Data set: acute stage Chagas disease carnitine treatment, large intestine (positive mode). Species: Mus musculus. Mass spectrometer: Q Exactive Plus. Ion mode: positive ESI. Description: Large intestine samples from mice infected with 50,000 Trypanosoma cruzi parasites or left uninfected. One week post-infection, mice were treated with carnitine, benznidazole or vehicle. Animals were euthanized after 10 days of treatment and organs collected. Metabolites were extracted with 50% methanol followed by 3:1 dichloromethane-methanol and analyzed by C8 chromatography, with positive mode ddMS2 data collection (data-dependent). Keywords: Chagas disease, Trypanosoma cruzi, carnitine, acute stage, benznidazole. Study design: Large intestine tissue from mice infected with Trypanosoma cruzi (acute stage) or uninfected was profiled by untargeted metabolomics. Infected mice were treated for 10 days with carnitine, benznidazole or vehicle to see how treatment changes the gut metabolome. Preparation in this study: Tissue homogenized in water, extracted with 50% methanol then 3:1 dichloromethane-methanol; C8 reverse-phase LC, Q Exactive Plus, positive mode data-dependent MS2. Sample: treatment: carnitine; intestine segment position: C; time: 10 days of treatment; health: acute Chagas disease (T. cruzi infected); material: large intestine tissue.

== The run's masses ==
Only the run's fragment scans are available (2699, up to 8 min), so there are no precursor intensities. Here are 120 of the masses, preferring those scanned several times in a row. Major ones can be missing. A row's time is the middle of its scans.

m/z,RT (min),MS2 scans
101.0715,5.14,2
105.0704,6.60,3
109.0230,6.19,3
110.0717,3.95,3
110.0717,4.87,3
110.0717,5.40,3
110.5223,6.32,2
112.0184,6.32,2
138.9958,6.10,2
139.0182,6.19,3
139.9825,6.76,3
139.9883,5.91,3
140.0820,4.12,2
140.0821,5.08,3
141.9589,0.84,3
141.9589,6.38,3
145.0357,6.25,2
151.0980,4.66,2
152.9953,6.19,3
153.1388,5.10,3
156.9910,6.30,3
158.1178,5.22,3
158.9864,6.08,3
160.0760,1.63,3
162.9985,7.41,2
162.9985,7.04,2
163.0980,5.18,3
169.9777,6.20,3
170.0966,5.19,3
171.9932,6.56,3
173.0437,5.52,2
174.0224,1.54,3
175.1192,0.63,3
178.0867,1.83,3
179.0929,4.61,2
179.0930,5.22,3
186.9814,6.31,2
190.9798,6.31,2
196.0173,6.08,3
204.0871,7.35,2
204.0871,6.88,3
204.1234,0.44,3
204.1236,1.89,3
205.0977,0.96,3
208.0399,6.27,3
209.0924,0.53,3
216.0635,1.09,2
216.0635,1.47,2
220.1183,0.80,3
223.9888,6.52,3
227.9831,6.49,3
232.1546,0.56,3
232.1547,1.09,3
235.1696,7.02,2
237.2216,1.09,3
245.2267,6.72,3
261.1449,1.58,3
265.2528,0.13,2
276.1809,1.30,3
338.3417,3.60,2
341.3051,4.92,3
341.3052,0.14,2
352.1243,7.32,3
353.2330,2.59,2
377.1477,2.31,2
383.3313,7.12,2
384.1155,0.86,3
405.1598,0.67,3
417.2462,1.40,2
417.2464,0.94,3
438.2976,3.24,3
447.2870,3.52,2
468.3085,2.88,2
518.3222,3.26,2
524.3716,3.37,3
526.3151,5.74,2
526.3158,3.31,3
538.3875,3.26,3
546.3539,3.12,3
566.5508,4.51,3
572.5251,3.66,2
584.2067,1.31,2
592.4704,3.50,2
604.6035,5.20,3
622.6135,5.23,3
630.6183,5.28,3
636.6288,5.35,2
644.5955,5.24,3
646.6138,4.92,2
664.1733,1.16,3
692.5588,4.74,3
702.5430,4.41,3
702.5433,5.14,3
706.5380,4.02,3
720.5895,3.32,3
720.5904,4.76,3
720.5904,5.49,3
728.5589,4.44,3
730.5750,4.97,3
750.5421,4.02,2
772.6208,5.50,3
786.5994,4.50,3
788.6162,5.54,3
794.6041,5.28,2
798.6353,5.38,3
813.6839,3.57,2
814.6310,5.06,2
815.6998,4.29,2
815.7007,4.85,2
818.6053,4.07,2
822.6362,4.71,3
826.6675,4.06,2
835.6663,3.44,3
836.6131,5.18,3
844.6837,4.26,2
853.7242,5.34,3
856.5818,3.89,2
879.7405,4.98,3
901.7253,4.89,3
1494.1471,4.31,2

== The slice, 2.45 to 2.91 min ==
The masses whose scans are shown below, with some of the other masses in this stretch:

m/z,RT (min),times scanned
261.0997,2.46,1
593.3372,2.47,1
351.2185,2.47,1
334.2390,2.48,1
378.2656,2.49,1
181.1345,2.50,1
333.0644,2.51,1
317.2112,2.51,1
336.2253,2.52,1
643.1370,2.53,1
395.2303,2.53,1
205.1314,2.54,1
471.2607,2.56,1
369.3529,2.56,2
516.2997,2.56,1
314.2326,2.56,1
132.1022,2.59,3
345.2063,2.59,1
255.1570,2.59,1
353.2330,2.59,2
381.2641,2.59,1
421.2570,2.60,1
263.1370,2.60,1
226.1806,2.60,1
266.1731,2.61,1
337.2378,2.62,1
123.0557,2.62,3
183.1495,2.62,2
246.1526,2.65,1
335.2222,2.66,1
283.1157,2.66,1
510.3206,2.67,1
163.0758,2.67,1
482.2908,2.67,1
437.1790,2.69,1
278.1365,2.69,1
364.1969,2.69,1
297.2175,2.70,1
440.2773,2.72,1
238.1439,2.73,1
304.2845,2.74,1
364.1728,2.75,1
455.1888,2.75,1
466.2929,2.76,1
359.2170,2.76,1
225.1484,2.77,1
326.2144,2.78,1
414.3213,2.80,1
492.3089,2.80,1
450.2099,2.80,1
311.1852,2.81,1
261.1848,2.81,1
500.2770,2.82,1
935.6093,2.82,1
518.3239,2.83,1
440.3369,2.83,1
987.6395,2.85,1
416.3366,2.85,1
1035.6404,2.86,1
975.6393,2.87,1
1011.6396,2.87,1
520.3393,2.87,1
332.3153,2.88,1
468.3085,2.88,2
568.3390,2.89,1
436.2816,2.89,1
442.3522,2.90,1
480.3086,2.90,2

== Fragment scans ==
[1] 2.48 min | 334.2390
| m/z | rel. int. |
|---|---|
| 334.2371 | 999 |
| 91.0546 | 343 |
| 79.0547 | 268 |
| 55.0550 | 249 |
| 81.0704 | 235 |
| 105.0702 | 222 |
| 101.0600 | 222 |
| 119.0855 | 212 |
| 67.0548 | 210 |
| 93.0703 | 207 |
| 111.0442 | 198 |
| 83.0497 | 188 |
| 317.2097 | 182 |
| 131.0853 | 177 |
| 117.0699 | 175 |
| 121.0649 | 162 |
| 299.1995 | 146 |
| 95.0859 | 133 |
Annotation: Composition C20H32NO3+; not identified further.
Peaks:
- 55.0550 C4H7+
- 67.0548 C5H7+
- 79.0547 C6H7+
- 81.0704 C6H9+
- 83.0497 C5H7O+
- 91.0546 C7H7+
- 93.0703 C7H9+
- 95.0859 C7H11+
- 101.0600 C5H9O2+
- 105.0702 C8H9+
- 111.0442 C6H7O2+
- 117.0699 C9H9+
- 119.0855 C9H11+
- 121.0649 C8H9O+
- 131.0853 C10H11+
- 334.2371 precursor

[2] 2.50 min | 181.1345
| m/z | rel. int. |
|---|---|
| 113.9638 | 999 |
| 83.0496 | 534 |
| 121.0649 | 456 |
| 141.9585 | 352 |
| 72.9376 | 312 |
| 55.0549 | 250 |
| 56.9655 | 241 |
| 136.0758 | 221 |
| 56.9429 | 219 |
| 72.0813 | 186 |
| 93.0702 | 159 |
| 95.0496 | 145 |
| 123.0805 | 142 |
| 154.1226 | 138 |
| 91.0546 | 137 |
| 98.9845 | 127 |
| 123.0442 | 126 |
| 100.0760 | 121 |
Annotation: Best ion formula, uncertain: C10H17N2O+. This ion alone may not settle the call.
Peaks:
- 55.0549 C4H7+
- 72.0813 C4H10N+
- 83.0496 C5H7O+ loss of C5H10N2
- 91.0546 C7H7+ loss of C3H10N2O
- 93.0702 C7H9+ loss of C3H8N2O
- 95.0496 C6H7O+ loss of C4H10N2
- 100.0760 C5H10NO+ loss of C5H7N
- 121.0649 C8H9O+ loss of C2H8N2
- 123.0805 C8H11O+ loss of C2H6N2
- 136.0758 C8H10NO+ loss of C2H7N
- 154.1226 C9H16NO+ loss of HCN

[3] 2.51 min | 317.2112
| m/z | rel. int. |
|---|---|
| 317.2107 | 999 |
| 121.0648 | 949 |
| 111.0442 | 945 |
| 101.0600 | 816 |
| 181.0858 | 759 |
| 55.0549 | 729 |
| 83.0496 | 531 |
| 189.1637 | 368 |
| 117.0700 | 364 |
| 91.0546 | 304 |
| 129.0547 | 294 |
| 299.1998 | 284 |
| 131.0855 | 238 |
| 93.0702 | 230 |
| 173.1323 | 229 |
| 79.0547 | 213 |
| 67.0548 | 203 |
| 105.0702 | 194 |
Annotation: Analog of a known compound (CCC=CCC(O)C=CC1C(O)CC2OC(=CCCCC(=O)O)CC21); mass difference -34.0055, -H2O2. Likely C20H28O3, observed as [M+H]+. The link is tentative.
Peaks:
- 55.0549 C4H7+
- 67.0548 C5H7+
- 79.0547 C6H7+
- 83.0496 C5H7O+
- 91.0546 C7H7+
- 93.0702 C7H9+
- 101.0600 C5H9O2+
- 105.0702 C8H9+
- 111.0442 C6H7O2+
- 117.0700 C9H9+
- 121.0648 C8H9O+
- 129.0547 C6H9O3+
- 131.0855 C10H11+
- 181.0858 C10H13O3+
- 299.1998 C20H27O2+ loss of H2O
- 317.2107 precursor

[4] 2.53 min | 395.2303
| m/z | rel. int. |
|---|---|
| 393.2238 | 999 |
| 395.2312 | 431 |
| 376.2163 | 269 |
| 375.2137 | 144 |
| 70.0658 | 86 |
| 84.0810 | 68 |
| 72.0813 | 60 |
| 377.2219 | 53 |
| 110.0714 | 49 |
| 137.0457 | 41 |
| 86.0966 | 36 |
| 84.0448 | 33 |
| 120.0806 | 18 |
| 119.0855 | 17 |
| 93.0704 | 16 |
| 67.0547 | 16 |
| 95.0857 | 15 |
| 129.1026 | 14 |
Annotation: Fragments with one fitting formula: 84.0810 C5H10N+, 72.0813 C4H10N+, 70.0658 C4H8N+.

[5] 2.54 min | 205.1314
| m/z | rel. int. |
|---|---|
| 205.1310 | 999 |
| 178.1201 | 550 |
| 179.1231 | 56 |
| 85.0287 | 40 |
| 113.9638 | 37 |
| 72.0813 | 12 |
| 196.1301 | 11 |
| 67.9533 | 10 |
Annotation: Composition C10H18N2NaO+; not identified further.
Peaks:
- 178.1201 C9H17NNaO+ loss of HCN
- 205.1310 precursor

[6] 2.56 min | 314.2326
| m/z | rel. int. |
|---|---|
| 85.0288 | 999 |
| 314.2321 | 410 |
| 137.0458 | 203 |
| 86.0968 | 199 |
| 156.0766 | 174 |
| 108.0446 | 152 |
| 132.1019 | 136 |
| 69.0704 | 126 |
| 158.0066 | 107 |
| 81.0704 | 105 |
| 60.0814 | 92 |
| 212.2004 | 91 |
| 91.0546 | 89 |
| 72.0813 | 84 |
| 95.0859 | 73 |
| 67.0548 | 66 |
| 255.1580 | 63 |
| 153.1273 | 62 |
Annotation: [M+H]+ of CAR 10:1, C17H31NO4 (rule-based lipid annotation). Double-bond position and branching are not determined.
Peaks:
- 60.0814 C3H10N+
- 67.0548 C5H7+
- 69.0704 C5H9+
- 72.0813 C4H10N+
- 81.0704 C6H9+
- 85.0288 C4H5O2+
- 86.0968 C5H12N+
- 91.0546 C7H7+
- 95.0859 C7H11+
- 108.0446 C6H6NO+
- 132.1019 C6H14NO2+
- 153.1273 C10H17O+
- 212.2004 C13H26NO+
- 314.2321 precursor

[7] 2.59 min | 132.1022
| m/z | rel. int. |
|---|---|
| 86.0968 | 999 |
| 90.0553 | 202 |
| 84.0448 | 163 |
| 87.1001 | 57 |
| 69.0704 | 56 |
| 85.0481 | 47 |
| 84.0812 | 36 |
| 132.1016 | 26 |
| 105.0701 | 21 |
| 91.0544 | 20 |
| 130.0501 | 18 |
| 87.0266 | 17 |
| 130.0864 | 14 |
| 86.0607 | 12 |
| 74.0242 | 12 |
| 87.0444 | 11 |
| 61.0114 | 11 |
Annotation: Composition C6H14NO2+; not identified further. May be an in-source fragment.
Peaks:
- 69.0704 C5H9+ loss of CH5NO2
- 84.0448 C4H6NO+
- 86.0968 C5H12N+ loss of CH2O2
- 90.0553 C3H8NO2+ loss of C3H6
- 132.1016 precursor

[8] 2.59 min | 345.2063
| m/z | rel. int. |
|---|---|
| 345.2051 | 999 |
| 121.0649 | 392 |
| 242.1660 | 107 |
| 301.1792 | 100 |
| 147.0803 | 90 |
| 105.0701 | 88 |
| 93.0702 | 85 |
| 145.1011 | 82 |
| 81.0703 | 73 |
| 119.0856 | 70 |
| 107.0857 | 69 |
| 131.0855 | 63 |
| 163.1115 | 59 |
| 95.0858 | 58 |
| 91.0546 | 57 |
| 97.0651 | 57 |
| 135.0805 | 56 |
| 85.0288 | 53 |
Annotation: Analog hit: 11-Ketotestosterone | CC12CCC(=O)C=C1CCC1C2C(=O)CC2(C)C(O)CCC12 | [M+H]+ | delta +42.0106 | +C2H2O. Likely C21H28O4, observed as [M+H]+. The scaffold is a hypothesis.
Peaks:
- 81.0703 C6H9+
- 91.0546 C7H7+
- 93.0702 C7H9+
- 95.0858 C7H11+
- 97.0651 C6H9O+
- 105.0701 C8H9+
- 107.0857 C8H11+
- 119.0856 C9H11+
- 121.0649 C8H9O+
- 131.0855 C10H11+
- 135.0805 C9H11O+
- 145.1011 C11H13+
- 147.0803 C10H11O+
- 163.1115 C11H15O+
- 301.1792 C19H25O3+ loss of C2H4O
- 345.2051 precursor

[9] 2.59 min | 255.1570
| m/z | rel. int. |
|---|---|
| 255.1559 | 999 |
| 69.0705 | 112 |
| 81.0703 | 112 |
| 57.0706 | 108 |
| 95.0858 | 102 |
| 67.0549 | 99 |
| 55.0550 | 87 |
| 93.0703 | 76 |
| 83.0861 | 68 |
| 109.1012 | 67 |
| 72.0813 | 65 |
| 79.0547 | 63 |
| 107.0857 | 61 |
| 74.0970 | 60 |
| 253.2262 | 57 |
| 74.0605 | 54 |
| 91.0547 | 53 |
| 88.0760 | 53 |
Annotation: Fragments with one fitting formula: 88.0760 C4H10NO+, 83.0861 C6H11+, 74.0970 C4H12N+, 74.0605 C3H8NO+, 72.0813 C4H10N+, 69.0705 C5H9+, 57.0706 C4H9+, 55.0550 C4H7+.

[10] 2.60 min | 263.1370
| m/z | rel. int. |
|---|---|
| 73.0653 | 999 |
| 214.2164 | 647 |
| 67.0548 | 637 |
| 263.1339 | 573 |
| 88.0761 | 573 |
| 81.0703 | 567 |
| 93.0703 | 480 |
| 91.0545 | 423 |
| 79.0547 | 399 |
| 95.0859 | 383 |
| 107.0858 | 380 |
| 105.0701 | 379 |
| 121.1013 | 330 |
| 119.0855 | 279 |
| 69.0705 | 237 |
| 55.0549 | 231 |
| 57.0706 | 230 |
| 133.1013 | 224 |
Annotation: Fragments with one fitting formula: 133.1013 C10H13+, 121.1013 C9H13+, 119.0855 C9H11+, 107.0858 C8H11+, 105.0701 C8H9+, 95.0859 C7H11+, 93.0703 C7H9+, 91.0545 C7H7+, 88.0761 C4H10NO+, 81.0703 C6H9+, 79.0547 C6H7+, 73.0653 C4H9O+, 69.0705 C5H9+, 67.0548 C5H7+, 57.0706 C4H9+, 55.0549 C4H7+. Commonly read as 91.0545 (benzyl or tropylium), though other structures fit.

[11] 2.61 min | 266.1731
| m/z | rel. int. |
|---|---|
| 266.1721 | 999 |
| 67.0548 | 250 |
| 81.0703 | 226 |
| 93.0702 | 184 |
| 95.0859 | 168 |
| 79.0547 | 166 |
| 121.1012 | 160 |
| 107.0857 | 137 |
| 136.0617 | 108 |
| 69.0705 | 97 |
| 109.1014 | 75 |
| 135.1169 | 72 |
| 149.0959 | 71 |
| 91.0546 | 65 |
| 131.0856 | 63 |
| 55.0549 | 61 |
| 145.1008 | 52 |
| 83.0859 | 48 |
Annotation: Composition C13H25NNaO3+; not identified further. This ion alone may not settle the call.
Peaks:
- 55.0549 C4H7+
- 67.0548 C5H7+
- 69.0705 C5H9+
- 79.0547 C6H7+
- 81.0703 C6H9+
- 83.0859 C6H11+
- 91.0546 C7H7+
- 93.0702 C7H9+
- 95.0859 C7H11+
- 107.0857 C8H11+
- 109.1014 C8H13+
- 121.1012 C9H13+
- 131.0856 C10H11+
- 135.1169 C10H15+
- 145.1008 C11H13+
- 149.0959 C10H13O+
- 266.1721 precursor

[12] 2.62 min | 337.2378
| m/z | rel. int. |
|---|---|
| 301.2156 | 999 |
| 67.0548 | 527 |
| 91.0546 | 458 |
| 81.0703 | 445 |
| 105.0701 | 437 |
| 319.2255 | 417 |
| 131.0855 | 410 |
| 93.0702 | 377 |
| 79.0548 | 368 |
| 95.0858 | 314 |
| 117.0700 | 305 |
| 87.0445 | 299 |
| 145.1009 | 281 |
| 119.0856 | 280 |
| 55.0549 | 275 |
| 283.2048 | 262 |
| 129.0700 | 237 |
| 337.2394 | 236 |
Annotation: Composition C20H33O4+; not identified further.
Peaks:
- 55.0549 C4H7+
- 67.0548 C5H7+
- 79.0548 C6H7+
- 81.0703 C6H9+
- 87.0445 C4H7O2+
- 91.0546 C7H7+
- 93.0702 C7H9+
- 95.0858 C7H11+
- 105.0701 C8H9+
- 117.0700 C9H9+
- 119.0856 C9H11+
- 129.0700 C10H9+
- 131.0855 C10H11+
- 145.1009 C11H13+
- 283.2048 C20H27O+ loss of 3 H2O
- 301.2156 C20H29O2+ loss of 2 H2O
- 337.2394 precursor

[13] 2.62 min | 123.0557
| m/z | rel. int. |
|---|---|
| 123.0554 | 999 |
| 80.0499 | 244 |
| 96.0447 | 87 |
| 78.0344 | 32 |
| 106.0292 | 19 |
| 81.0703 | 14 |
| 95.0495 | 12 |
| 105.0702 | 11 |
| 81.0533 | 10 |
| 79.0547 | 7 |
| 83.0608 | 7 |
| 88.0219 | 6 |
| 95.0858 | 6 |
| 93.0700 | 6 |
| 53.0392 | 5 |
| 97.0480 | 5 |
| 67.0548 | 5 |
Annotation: Nicotinamide, C6H6N2O, [M+H]+, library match (level 2). SMILES NC(=O)c1cccnc1 The isomer Isonicotinamide (NC(=O)c1ccncc1) fits about as well.
Peaks:
- 53.0392 C4H5+ loss of C2H2N2O
- 78.0344 C5H4N+ loss of CH3NO
- 80.0499 C5H6N+ loss of HNCO
- 96.0447 C5H6NO+ loss of HCN
- 106.0292 C6H4NO+ loss of NH3
- 123.0554 precursor

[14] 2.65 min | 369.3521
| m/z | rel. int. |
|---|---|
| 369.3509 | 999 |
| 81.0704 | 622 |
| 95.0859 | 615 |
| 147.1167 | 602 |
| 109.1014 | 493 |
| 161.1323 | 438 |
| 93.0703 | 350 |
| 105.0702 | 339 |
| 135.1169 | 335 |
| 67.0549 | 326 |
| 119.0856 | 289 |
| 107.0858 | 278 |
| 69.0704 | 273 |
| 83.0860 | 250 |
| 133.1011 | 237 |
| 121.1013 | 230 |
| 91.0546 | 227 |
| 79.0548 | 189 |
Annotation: Precursor ion composition C27H45+; no structure assigned.
Peaks:
- 67.0549 C5H7+
- 69.0704 C5H9+
- 79.0548 C6H7+
- 81.0704 C6H9+
- 83.0860 C6H11+
- 91.0546 C7H7+
- 93.0703 C7H9+
- 95.0859 C7H11+
- 105.0702 C8H9+
- 107.0858 C8H11+
- 109.1014 C8H13+
- 119.0856 C9H11+
- 121.1013 C9H13+
- 133.1011 C10H13+
- 135.1169 C10H15+
- 147.1167 C11H15+
- 161.1323 C12H17+
- 369.3509 precursor

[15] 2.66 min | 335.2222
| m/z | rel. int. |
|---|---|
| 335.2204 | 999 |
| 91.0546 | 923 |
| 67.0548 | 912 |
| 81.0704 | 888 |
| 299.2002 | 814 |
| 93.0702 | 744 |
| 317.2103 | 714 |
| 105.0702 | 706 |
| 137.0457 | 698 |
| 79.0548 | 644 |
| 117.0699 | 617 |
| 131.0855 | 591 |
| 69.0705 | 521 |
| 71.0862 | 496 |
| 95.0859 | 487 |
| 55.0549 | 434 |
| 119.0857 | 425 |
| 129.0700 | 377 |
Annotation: Composition C20H31O4+; not identified further.
Peaks:
- 55.0549 C4H7+
- 67.0548 C5H7+
- 69.0705 C5H9+
- 71.0862 C5H11+
- 79.0548 C6H7+
- 81.0704 C6H9+
- 91.0546 C7H7+
- 93.0702 C7H9+
- 95.0859 C7H11+
- 105.0702 C8H9+
- 117.0699 C9H9+
- 119.0857 C9H11+
- 129.0700 C10H9+
- 131.0855 C10H11+
- 299.2002 C20H27O2+ loss of 2 H2O
- 317.2103 C20H29O3+ loss of H2O
- 335.2204 precursor

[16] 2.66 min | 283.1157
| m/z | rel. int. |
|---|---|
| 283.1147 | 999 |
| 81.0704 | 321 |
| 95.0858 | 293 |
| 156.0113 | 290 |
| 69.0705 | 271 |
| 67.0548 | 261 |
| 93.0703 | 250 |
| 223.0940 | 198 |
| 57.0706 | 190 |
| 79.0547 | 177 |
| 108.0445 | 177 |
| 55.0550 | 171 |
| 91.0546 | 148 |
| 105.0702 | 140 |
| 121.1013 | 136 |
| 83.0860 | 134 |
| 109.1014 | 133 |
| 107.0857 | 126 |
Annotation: Precursor loses C2H4O2 to 223.0940. Fragments with one fitting formula: 121.1013 C9H13+, 109.1014 C8H13+, 107.0857 C8H11+, 105.0702 C8H9+, 95.0858 C7H11+, 93.0703 C7H9+, 91.0546 C7H7+, 83.0860 C6H11+, 81.0704 C6H9+, 79.0547 C6H7+, 69.0705 C5H9+, 67.0548 C5H7+, 57.0706 C4H9+, 55.0550 C4H7+. Commonly read as 91.0546 (benzyl or tropylium), though other structures fit.

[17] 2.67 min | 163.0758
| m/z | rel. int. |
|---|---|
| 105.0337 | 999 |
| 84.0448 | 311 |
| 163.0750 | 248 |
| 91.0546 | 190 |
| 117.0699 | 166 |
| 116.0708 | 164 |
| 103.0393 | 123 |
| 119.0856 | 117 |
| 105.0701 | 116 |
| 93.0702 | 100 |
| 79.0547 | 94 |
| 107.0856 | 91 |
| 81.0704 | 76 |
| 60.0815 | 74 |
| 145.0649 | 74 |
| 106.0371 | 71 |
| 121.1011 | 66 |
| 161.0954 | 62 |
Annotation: Ion C10H11O2+, likely [M+H]+ of C10H10O2; structure open.
Peaks:
- 79.0547 C6H7+ loss of C4H4O2
- 81.0704 C6H9+ loss of C4H2O2
- 91.0546 C7H7+ loss of C3H4O2
- 93.0702 C7H9+ loss of C3H2O2
- 105.0337 C7H5O+ loss of C3H6O
- 105.0701 C8H9+ loss of C2H2O2
- 107.0856 C8H11+ loss of C2O2
- 117.0699 C9H9+ loss of CH2O2
- 119.0856 C9H11+ loss of CO2
- 145.0649 C10H9O+ loss of H2O
- 163.0750 precursor

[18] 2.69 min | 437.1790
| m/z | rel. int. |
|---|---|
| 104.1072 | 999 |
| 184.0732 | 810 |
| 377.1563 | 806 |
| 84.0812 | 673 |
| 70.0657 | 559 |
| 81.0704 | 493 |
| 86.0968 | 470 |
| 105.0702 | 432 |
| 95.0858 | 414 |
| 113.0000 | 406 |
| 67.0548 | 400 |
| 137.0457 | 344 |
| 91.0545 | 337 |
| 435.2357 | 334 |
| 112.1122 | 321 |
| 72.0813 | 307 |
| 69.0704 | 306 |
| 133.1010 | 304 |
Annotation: Fragments with one fitting formula: 133.1010 C10H13+, 112.1122 C7H14N+, 105.0702 C8H9+, 104.1072 C5H14NO+, 95.0858 C7H11+, 91.0545 C7H7+, 86.0968 C5H12N+, 84.0812 C5H10N+, 81.0704 C6H9+, 72.0813 C4H10N+, 70.0657 C4H8N+, 69.0704 C5H9+, 67.0548 C5H7+. Commonly read as 104.1072 (choline), 91.0545 (benzyl or tropylium), 84.0812 (lysine or pipecolate immonium), though other structures fit.

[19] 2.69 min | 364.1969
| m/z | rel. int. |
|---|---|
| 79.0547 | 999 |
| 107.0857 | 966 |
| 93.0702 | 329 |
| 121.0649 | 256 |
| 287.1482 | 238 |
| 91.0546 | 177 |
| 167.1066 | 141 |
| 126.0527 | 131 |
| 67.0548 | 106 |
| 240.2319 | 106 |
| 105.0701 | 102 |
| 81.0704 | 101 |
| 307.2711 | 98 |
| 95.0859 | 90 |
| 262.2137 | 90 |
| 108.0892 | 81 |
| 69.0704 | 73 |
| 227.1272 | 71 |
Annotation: Ion C16H30NO8+, likely [M+NH4]+ of C16H26O8; structure open.
Peaks:
- 67.0548 C5H7+
- 69.0704 C5H9+
- 79.0547 C6H7+
- 81.0704 C6H9+
- 91.0546 C7H7+
- 93.0702 C7H9+
- 95.0859 C7H11+
- 105.0701 C8H9+
- 107.0857 C8H11+
- 121.0649 C8H9O+
- 167.1066 C10H15O2+
- 227.1272 C12H19O4+
- 287.1482 C14H23O6+ loss of C2H7NO2
Structure candidates for C16H26O8 [M+NH4]+, most likely first:
- 3,6,8-triacetyloxyoctyl acetate, CC(=O)OCCC(CCC(CCOC(C)=O)OC(C)=O)OC(C)=O, p=0.17
- [6-acetyloxy-2,5-bis(acetyloxymethyl)hexyl] acetate, CC(=O)OCC(CCC(COC(C)=O)COC(C)=O)COC(C)=O, p=0.09
- 2,7,8-triacetyloxyoctyl acetate, CC(=O)OCC(CCCCC(COC(C)=O)OC(C)=O)OC(C)=O, p=0.08
- (3,5,6-triacetyloxy-2-methylheptyl) acetate, CC(=O)OCC(C)C(CC(OC(C)=O)C(C)OC(C)=O)OC(C)=O, p=0.08
- other, p=0.58

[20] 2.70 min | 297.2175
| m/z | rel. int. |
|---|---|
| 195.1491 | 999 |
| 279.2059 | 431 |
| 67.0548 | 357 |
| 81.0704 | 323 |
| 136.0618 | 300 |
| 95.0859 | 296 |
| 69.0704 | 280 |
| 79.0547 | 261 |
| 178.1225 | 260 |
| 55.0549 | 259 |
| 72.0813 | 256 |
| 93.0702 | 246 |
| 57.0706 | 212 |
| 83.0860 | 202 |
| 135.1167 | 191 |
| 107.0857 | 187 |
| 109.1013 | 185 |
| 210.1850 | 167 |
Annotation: Best ion formula, uncertain: C16H29N2O3+.
Peaks:
- 55.0549 C4H7+
- 57.0706 C4H9+
- 67.0548 C5H7+
- 69.0704 C5H9+
- 72.0813 C4H10N+
- 79.0547 C6H7+
- 81.0704 C6H9+
- 83.0860 C6H11+
- 93.0702 C7H9+
- 95.0859 C7H11+
- 107.0857 C8H11+
- 109.1013 C8H13+
- 135.1167 C10H15+
- 178.1225 C11H16NO+
- 195.1491 C11H19N2O+
- 210.1850 C13H24NO+ loss of C3H5NO2
- 279.2059 C16H27N2O2+ loss of H2O

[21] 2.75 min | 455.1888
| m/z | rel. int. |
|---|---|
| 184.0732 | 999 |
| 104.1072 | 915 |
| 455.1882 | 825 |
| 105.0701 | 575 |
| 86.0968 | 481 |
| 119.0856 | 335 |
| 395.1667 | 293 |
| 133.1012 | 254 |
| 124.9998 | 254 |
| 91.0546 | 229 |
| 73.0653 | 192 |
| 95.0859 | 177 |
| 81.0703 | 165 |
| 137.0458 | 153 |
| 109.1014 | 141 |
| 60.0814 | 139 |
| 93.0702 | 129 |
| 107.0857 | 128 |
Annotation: Precursor loses C2H4O2 to 395.1667. Fragments with one fitting formula: 133.1012 C10H13+, 119.0856 C9H11+, 109.1014 C8H13+, 107.0857 C8H11+, 105.0701 C8H9+, 104.1072 C5H14NO+, 95.0859 C7H11+, 93.0702 C7H9+, 91.0546 C7H7+, 86.0968 C5H12N+, 81.0703 C6H9+, 73.0653 C4H9O+, 60.0814 C3H10N+. Commonly read as 104.1072 (choline), 91.0546 (benzyl or tropylium), though other structures fit.

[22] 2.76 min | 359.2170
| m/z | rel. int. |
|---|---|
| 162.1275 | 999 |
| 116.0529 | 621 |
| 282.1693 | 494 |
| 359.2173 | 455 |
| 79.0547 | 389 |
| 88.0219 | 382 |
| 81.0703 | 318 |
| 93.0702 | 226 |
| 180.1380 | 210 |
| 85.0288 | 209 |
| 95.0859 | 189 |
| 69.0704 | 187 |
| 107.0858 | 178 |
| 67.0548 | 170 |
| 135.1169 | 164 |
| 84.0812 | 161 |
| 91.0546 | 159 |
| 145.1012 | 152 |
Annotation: Best ion formula, uncertain: C17H31N2O6+.
Peaks:
- 67.0548 C5H7+
- 69.0704 C5H9+
- 79.0547 C6H7+
- 81.0703 C6H9+
- 84.0812 C5H10N+
- 85.0288 C4H5O2+
- 91.0546 C7H7+
- 93.0702 C7H9+
- 95.0859 C7H11+
- 107.0858 C8H11+
- 135.1169 C10H15+
- 145.1012 C11H13+
- 162.1275 C11H16N+
- 180.1380 C11H18NO+
- 282.1693 C15H24NO4+ loss of C2H7NO2
- 359.2173 precursor

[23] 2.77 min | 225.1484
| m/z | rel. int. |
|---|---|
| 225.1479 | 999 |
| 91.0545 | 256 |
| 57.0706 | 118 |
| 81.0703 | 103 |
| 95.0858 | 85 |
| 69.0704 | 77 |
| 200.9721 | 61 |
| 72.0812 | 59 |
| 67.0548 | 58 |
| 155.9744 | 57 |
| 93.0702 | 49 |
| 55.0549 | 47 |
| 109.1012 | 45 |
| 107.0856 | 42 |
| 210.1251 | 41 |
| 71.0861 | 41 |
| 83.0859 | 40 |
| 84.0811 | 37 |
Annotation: Fragments with one fitting formula: 109.1012 C8H13+, 107.0856 C8H11+, 95.0858 C7H11+, 93.0702 C7H9+, 91.0545 C7H7+, 83.0859 C6H11+, 81.0703 C6H9+, 72.0812 C4H10N+, 71.0861 C5H11+, 69.0704 C5H9+, 67.0548 C5H7+, 57.0706 C4H9+, 55.0549 C4H7+. Commonly read as 91.0545 (benzyl or tropylium), though other structures fit.

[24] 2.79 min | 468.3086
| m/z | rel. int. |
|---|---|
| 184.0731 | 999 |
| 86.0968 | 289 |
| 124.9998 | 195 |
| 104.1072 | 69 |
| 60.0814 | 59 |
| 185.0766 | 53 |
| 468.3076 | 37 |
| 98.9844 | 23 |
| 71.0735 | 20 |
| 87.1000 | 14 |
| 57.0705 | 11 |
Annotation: [M+H]+ of LPC 14:0, C22H46NO7P (rule-based lipid annotation). The spectrum gives chain length, not branching or attachment site.
Peaks:
- 60.0814 C3H10N+
- 86.0968 C5H12N+
- 104.1072 C5H14NO+
- 124.9998 C2H6O4P+
- 184.0731 C5H15NO4P+
- 468.3076 precursor

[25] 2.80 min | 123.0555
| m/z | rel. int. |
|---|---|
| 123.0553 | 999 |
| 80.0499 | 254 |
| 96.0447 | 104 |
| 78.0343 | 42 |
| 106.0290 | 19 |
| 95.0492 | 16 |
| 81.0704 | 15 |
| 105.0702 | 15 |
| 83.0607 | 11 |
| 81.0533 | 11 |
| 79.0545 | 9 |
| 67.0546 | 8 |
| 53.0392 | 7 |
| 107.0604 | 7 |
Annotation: Level 2: Nicotinamide | C6H6N2O | [M+H]+ | c1cncc(C(N)=O)c1 Alternative with the same formula: Isonicotinamide (NC(=O)c1ccncc1).
Peaks:
- 53.0392 C4H5+ loss of C2H2N2O
- 78.0343 C5H4N+ loss of CH3NO
- 80.0499 C5H6N+ loss of HNCO
- 96.0447 C5H6NO+ loss of HCN
- 106.0290 C6H4NO+ loss of NH3
- 123.0553 precursor

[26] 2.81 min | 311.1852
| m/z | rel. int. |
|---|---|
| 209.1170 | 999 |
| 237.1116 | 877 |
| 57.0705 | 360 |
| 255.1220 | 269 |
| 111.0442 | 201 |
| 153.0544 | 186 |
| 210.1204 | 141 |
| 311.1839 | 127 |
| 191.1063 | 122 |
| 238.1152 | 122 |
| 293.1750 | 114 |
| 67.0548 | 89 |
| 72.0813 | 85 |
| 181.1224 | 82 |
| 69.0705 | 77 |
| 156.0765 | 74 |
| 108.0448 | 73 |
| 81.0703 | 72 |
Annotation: Composition C17H27O5+; not identified further.
Peaks:
- 57.0705 C4H9+
- 67.0548 C5H7+
- 69.0705 C5H9+
- 81.0703 C6H9+
- 111.0442 C6H7O2+
- 153.0544 C8H9O3+
- 181.1224 C11H17O2+
- 191.1063 C12H15O2+
- 209.1170 C12H17O3+
- 237.1116 C13H17O4+ loss of C4H10O
- 255.1220 C13H19O5+ loss of C4H8
- 293.1750 C17H25O4+ loss of H2O
- 311.1839 precursor

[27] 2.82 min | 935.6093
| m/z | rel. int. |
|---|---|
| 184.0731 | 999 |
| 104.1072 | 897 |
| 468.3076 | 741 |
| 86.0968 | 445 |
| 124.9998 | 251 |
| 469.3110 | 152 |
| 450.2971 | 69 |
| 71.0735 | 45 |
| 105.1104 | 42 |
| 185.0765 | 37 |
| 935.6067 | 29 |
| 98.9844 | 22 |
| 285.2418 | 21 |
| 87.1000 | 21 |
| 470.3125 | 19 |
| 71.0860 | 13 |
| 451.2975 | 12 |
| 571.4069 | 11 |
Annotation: Appears at about the same time as scan 24, and together they fit one molecule, C22H46NO7P, as [M+H]+ there and [2M+H]+ here. So this ion is probably C44H93N2O14P2+.
Peaks:
- 86.0968 C5H12N+
- 104.1072 C5H14NO+
- 124.9998 C2H6O4P+
- 184.0731 C5H15NO4P+
- 450.2971 C22H45NO6P+
- 935.6067 precursor

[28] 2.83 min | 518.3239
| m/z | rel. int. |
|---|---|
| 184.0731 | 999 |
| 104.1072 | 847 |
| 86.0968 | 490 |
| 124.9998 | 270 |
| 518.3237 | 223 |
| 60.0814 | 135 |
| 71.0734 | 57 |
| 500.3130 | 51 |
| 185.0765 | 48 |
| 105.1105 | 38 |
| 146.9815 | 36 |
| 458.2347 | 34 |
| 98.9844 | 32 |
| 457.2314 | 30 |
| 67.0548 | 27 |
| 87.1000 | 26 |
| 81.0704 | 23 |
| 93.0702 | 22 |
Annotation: Composition C24H50NNaO7P+; not identified further. This ion alone may not settle the call.
Peaks:
- 60.0814 C3H10N+
- 86.0968 C5H12N+
- 104.1072 C5H14NO+
- 500.3130 C24H48NNaO6P+ loss of H2O
- 518.3237 precursor

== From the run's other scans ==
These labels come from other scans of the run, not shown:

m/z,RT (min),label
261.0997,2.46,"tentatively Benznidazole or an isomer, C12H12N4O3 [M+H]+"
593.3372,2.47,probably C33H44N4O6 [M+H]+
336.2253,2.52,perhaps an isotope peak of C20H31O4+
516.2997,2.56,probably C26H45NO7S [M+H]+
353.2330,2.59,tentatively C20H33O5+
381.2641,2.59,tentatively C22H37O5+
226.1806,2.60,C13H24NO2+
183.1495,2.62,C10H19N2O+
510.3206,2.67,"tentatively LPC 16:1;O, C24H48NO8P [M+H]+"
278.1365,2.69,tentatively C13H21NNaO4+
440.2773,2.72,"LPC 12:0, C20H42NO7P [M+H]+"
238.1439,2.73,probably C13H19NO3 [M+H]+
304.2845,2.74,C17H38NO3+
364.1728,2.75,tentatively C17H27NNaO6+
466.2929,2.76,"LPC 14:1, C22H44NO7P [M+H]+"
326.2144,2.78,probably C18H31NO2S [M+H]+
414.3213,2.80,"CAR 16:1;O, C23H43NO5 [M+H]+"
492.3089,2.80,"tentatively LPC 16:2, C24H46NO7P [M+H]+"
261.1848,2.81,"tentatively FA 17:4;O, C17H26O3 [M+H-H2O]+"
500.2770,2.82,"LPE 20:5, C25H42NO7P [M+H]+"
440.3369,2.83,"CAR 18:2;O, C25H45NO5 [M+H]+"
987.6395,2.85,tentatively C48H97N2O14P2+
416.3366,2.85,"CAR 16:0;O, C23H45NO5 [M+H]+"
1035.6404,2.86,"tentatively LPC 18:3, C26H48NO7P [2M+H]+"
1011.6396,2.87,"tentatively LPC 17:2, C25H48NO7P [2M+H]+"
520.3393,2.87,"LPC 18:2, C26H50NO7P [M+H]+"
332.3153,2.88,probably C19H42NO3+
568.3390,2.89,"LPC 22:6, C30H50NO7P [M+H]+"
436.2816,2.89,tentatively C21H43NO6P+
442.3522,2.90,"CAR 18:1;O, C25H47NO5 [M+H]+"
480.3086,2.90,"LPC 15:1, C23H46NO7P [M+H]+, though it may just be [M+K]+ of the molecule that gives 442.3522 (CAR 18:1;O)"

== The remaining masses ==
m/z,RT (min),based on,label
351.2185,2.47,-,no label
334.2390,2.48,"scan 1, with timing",probably [M+NH4]+ of the molecule that gives 317.2112 (C20H28O3)
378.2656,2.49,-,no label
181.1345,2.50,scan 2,tentatively C10H17N2O+
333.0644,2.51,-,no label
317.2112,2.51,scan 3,probably C20H28O3 [M+H]+
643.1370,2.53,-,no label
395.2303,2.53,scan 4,no label
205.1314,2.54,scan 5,C10H18N2NaO+
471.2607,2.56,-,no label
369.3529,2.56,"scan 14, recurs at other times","C27H45+ (perhaps background, or a peak's tail)"
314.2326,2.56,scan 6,"CAR 10:1, C17H31NO4 [M+H]+"
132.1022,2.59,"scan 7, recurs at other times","C6H14NO2+ (perhaps background, or a peak's tail)"
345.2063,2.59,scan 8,probably C21H28O4 [M+H]+
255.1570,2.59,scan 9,no label
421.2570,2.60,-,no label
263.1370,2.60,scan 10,no label
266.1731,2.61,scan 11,probably C13H25NNaO3+
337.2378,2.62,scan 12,C20H33O4+
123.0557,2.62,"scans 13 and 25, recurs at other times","putatively Nicotinamide or an isomer, C6H6N2O [M+H]+ (perhaps background, or a peak's tail)"
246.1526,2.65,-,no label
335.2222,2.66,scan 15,C20H31O4+
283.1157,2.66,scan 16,no label
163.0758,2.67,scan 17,probably C10H10O2 [M+H]+
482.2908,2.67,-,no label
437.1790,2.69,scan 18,no label
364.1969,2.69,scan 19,probably C16H26O8 [M+NH4]+
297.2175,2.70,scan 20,tentatively C16H29N2O3+
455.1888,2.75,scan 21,no label
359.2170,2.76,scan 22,tentatively C17H31N2O6+
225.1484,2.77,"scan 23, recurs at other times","no label (perhaps background, or a peak's tail)"
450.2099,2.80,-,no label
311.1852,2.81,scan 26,C17H27O5+
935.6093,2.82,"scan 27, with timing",probably [2M+H]+ of the molecule that gives 468.3085 (LPC 14:0)
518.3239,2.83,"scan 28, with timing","probably C24H50NNaO7P+, though it may just be [M+H]+ of the molecule that gives 1035.6404 (tentatively LPC 18:3)"
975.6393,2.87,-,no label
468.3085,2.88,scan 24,"LPC 14:0, C22H46NO7P [M+H]+"

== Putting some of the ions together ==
- At 2.51 min, 2 masses probably come from one molecule, C20H28O3: 317.2112 [M+H]+ and 334.2390 [M+NH4]+.
- At 2.88 min, 2 masses probably come from one molecule, LPC 14:0 (C22H46NO7P): 468.3085 [M+H]+ and 935.6093 [2M+H]+.